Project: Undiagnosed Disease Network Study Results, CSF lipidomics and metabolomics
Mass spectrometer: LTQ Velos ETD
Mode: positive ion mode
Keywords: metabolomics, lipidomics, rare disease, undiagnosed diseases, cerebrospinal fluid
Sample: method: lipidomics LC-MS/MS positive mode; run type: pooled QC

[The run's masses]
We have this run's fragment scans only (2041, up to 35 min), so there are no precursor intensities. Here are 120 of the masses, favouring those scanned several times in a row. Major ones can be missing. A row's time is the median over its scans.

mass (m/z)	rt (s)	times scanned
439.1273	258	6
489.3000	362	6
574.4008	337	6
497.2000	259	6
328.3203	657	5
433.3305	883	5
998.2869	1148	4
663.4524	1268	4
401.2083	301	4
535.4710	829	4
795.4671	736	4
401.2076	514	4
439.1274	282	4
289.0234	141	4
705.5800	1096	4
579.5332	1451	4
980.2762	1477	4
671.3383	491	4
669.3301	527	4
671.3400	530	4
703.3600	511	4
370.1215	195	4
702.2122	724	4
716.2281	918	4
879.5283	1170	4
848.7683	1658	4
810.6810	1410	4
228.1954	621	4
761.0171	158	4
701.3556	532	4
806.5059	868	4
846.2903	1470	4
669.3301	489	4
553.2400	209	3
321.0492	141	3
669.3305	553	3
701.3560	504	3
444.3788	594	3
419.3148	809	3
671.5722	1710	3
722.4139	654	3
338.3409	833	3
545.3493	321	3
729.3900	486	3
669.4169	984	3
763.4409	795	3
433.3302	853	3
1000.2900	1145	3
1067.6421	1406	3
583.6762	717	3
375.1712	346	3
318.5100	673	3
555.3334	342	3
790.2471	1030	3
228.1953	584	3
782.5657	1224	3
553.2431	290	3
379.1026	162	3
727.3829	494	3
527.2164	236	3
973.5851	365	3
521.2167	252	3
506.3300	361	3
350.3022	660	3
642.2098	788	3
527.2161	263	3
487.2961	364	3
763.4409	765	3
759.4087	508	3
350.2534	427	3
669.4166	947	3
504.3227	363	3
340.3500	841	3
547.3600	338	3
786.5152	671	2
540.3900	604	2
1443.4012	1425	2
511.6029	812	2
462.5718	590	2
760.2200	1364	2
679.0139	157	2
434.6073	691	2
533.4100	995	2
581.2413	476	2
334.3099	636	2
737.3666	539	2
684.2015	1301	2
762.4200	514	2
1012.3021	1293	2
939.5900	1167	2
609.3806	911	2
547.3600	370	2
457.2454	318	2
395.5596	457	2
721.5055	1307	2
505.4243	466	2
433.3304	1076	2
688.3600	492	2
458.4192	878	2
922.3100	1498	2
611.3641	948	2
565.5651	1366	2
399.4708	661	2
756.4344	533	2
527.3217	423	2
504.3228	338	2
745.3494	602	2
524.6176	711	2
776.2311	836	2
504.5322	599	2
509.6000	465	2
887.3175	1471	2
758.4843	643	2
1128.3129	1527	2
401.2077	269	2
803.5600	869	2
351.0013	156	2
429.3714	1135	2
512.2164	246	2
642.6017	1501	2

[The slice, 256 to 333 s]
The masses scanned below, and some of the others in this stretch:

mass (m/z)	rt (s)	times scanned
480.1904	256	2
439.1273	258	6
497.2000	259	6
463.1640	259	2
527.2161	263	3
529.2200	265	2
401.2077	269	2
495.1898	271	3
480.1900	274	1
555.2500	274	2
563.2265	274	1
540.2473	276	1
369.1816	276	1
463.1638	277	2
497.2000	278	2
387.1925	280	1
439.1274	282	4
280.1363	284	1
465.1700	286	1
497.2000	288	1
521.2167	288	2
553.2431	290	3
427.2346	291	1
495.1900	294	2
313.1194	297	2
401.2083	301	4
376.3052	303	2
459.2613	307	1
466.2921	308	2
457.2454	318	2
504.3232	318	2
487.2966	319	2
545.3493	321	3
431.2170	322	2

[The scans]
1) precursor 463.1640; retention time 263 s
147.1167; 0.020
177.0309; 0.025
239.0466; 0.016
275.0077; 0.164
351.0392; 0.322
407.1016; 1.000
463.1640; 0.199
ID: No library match. Tentative formulas, best first: C20H33O8P2+, score 0.17. Losses from the precursor: C4H8 to 407.1016.

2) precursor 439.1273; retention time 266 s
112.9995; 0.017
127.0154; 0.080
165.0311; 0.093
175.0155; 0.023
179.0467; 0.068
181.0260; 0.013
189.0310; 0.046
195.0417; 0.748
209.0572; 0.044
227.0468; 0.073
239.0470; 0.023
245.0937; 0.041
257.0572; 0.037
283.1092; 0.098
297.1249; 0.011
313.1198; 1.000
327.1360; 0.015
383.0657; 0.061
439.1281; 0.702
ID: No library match. Tentative formulas, best first: C17H29O9P2+, score 0.55; C22H25NaO6P+, score 0.29. If right, neutral C17H28O9P2, [M+H]+. Assuming C17H29O9P2+: fragment formulas: 383.0657 C13H21O9P2+, 313.1198 C15H22O5P+, 283.1092 C14H20O4P+, 245.0937 C11H18O4P+, 227.0468 C10H12O4P+, 209.0572 C7H14O5P+, 195.0417 C6H12O5P+, 189.0310 C7H10O4P+, 179.0467 C6H12O4P+, 165.0311 C5H10O4P+, 127.0154 C2H8O4P+.

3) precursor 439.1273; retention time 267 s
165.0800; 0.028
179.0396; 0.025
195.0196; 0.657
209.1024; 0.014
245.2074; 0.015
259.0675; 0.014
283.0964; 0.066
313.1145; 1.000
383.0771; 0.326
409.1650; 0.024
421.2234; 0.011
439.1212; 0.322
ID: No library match. Tentative formulas, best first: C18H23N4O7S+, score 0.63. If right, neutral C18H22N4O7S, [M+H]+.

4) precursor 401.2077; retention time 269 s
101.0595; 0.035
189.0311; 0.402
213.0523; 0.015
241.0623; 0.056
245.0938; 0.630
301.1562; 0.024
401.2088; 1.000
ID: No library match. Tentative formulas, best first: C20H34O6P+, score 0.60; C25H30NaO3+, score 0.10. Assuming C20H34O6P+: fragments: 245.0938 C11H18O4P+, 241.0623 C11H14O4P+, 189.0311 C7H10O4P+, 101.0595 C5H9O2+.

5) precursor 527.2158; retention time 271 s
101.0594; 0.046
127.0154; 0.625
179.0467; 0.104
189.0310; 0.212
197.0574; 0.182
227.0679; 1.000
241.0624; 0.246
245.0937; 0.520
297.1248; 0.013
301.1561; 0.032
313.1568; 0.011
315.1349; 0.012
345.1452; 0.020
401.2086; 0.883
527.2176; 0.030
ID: Ion C22H41O10P2+, likely [M+H]+ of C22H40O10P2; structure open. Estimated probability 0.81.
Fragment ions: 101.0594 C5H9O2+; 127.0154 C2H8O4P+; 179.0467 C6H12O4P+; 189.0310 C7H10O4P+; 197.0574 C6H14O5P+; 227.0679 C7H16O6P+; 241.0624 C11H14O4P+; 245.0937 C11H18O4P+; 401.2086 C20H34O6P+ loss of C2H7O4P; 527.2176 C22H41O10P2+ (precursor)
Possible structures for C22H40O10P2 [M+H]+ (probability): COP(=O)(OC)OCC(CO)(CO)COP(=O)(OC)Oc1ccc(C(C)(C)C)cc1C(C)(C)C (in silico) 14%; not listed 86%

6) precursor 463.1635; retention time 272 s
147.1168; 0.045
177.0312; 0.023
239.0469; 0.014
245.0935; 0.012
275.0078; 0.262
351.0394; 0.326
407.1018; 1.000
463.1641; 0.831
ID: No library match. Tentative formulas, best first: C20H33O8P2+, score 0.46; C25H29NaO5P+, score 0.09. Losses from the precursor: C4H8 to 407.1018.

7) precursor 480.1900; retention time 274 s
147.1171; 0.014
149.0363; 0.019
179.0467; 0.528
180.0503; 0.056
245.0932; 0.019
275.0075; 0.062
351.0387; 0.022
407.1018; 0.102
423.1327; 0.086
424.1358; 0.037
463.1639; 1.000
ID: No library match. Tentative formulas, best first: C20H36NO8P2+, score 0.43. Losses from the precursor: NH3 to 463.1639.

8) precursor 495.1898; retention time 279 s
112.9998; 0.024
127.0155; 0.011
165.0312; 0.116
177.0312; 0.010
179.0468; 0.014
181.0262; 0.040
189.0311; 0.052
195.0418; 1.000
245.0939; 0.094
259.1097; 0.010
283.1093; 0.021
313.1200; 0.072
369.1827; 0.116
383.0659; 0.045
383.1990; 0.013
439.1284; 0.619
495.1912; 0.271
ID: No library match. Tentative formulas, best first: C21H37O9P2+, score 0.88. If right, neutral C21H36O9P2, [M+H]+. Assuming C21H37O9P2+: assigned product ions: 439.1284 C17H29O9P2+, 383.0659 C13H21O9P2+, 369.1827 C19H30O5P+, 313.1200 C15H22O5P+, 245.0939 C11H18O4P+, 195.0418 C6H12O5P+, 189.0311 C7H10O4P+, 165.0312 C5H10O4P+. Losses from the precursor: C4H8 to 439.1284.

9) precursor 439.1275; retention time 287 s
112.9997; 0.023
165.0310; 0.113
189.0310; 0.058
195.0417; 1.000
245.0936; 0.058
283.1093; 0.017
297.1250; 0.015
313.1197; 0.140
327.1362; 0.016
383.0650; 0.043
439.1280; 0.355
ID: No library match. Tentative formulas, best first: C17H29O9P2+, score 0.40; C22H25NaO6P+, score 0.20.

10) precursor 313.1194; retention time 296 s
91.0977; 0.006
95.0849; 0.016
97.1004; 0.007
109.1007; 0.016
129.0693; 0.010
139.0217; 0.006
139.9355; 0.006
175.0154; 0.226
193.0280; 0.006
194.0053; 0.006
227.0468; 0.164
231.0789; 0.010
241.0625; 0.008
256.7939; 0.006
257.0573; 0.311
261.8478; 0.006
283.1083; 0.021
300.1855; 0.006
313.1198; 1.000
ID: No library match. Tentative formulas, best first: C15H22O5P+, score 0.58; C20H18NaO2+, score 0.13. If right, neutral C15H21O5P, [M+H]+. Assuming C15H22O5P+: assigned product ions: 283.1083 C14H20O4P+, 257.0573 C11H14O5P+, 227.0468 C10H12O4P+, 175.0154 C6H8O4P+, 109.1007 C8H13+, 95.0849 C7H11+. Losses from the precursor: C4H8 to 257.0573.

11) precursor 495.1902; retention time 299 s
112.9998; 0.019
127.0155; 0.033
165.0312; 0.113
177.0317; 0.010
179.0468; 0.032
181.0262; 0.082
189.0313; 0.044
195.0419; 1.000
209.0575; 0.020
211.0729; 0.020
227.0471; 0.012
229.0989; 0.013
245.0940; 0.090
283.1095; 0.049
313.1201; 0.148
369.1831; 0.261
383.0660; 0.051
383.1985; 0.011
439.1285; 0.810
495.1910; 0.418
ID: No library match. Tentative formulas, best first: C21H37O9P2+, score 0.63. If right, neutral C21H36O9P2, [M+H]+. Assuming C21H37O9P2+: assigned ions: 439.1285 C17H29O9P2+, 383.0660 C13H21O9P2+, 369.1831 C19H30O5P+, 313.1201 C15H22O5P+, 283.1095 C14H20O4P+, 245.0940 C11H18O4P+, 195.0419 C6H12O5P+, 189.0313 C7H10O4P+, 181.0262 C5H10O5P+, 165.0312 C5H10O4P+. Losses from the precursor: C4H8 to 439.1285.

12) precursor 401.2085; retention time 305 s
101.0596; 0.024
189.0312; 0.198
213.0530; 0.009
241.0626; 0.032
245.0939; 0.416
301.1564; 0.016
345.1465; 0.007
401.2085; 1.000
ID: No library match. Tentative formulas, best first: C20H34O6P+, score 0.19. Small ions: 101.0596 C5H9O2+.

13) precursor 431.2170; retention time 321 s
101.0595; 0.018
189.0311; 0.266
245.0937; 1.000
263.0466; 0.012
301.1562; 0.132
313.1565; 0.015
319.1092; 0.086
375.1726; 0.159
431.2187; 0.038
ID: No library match. Tentative formulas, best first: C21H36O7P+, score 0.14.

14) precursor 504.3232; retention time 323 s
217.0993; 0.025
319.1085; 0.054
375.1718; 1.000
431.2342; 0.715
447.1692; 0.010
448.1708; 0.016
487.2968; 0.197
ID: Ion formula probably C29H47NO4P+. Estimated probability 0.59.
Fragment ions: 319.1085 C17H20O4P+ loss of C12H27N; 375.1718 C21H28O4P+ loss of C8H19N; 431.2342 C25H36O4P+ loss of C4H11N; 487.2968 C29H44O4P+ loss of NH3
Possible structures for C29H43O4P [M+NH4]+ (probability): CC(C)(C)c1cc2c(c(C(C)(C)C)c1)OP(=O)(O)Oc1c(cc(C(C)(C)C)cc1C(C)(C)C)C2 47%; not listed 53%

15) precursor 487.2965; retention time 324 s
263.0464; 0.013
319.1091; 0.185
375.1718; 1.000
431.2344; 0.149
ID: Tentatively CC(C)(C)c1cc2c(c(C(C)(C)C)c1)OP(=O)(O)Oc1c(cc(C(C)(C)C)cc1C(C)(C)C)C2 (C29H43O4P, [M+H]+). Estimated probability 0.54. Likely class: Organic phosphoric acids and derivatives.
Fragment ions: 319.1091 C17H20O4P+ loss of C12H24; 375.1718 C21H28O4P+ loss of C8H16; 431.2344 C25H36O4P+ loss of C4H8
Possible structures for C29H43O4P [M+H]+ (probability): CC(C)(C)c1cc2c(c(C(C)(C)C)c1)OP(=O)(O)Oc1c(cc(C(C)(C)C)cc1C(C)(C)C)C2 54%; CC(C)(C)c1ccc2c(C(C)(C)C)c1Cc1c(C(C)(C)C)ccc(c1C(C)(C)C)OP(=O)(O)O2 4%; COP1(=O)Oc2c(cc(C(C)(C)C)cc2C(C)(C)C)-c2cc(C(C)(C)C)cc(C(C)(C)C)c2O1 4%; CC(C)(C)c1cc2c(c(C(C)(C)C)c1)Cc1c(cc(C(C)(C)C)cc1C(C)(C)C)OP(=O)(O)O2 4%; not listed 34%

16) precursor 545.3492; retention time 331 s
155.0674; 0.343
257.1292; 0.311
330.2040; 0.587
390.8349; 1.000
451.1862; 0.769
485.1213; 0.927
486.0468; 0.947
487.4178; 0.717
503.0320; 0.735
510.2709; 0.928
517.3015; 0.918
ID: Ion formula probably C31H50N2O4P+. Another ion of the same compound would help confirm this. Much of the strong signal is not assigned to this ion.

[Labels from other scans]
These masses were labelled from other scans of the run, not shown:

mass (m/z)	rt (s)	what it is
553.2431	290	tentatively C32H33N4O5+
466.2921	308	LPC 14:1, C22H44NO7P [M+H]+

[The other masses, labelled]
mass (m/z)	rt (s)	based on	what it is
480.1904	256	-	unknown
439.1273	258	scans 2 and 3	unknown
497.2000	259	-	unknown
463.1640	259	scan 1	unknown
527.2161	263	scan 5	probably C22H40O10P2 [M+H]+
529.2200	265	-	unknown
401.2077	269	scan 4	unknown
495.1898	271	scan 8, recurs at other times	unknown (perhaps background, or a peak's tail)
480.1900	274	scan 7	unknown
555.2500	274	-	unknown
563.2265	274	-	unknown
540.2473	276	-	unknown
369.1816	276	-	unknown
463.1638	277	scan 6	unknown
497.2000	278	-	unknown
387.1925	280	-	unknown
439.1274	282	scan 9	unknown
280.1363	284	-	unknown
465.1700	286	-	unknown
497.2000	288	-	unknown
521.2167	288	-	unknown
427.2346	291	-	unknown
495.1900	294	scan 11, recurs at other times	unknown (perhaps background, or a peak's tail)
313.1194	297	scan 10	unknown
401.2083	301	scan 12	unknown
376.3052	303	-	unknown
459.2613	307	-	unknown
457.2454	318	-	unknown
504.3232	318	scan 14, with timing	probably [M+NH4]+ of the molecule that gives 487.2966 (C29H43O4P), usually a lab contaminant
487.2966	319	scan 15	tentatively CC(C)(C)c1cc2c(c(C(C)(C)C)c1)OP(=O)(O)Oc1c(cc(C(C)(C)C)cc1C(C)(C)C)C2, C29H43O4P [M+H]+, usually a lab contaminant
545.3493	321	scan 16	tentatively C31H50N2O4P+ (the spectrum may be mixed)
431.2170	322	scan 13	unknown

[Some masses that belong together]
- At 319 s, 2 masses probably come from one molecule, tentatively CC(C)(C)c1cc2c(c(C(C)(C)C)c1)OP(=O)(O)Oc1c(cc(C(C)(C)C)cc1C(C)(C)C)C2 (C29H43O4P), usually a lab contaminant: 487.2966 [M+H]+ and 504.3232 [M+NH4]+.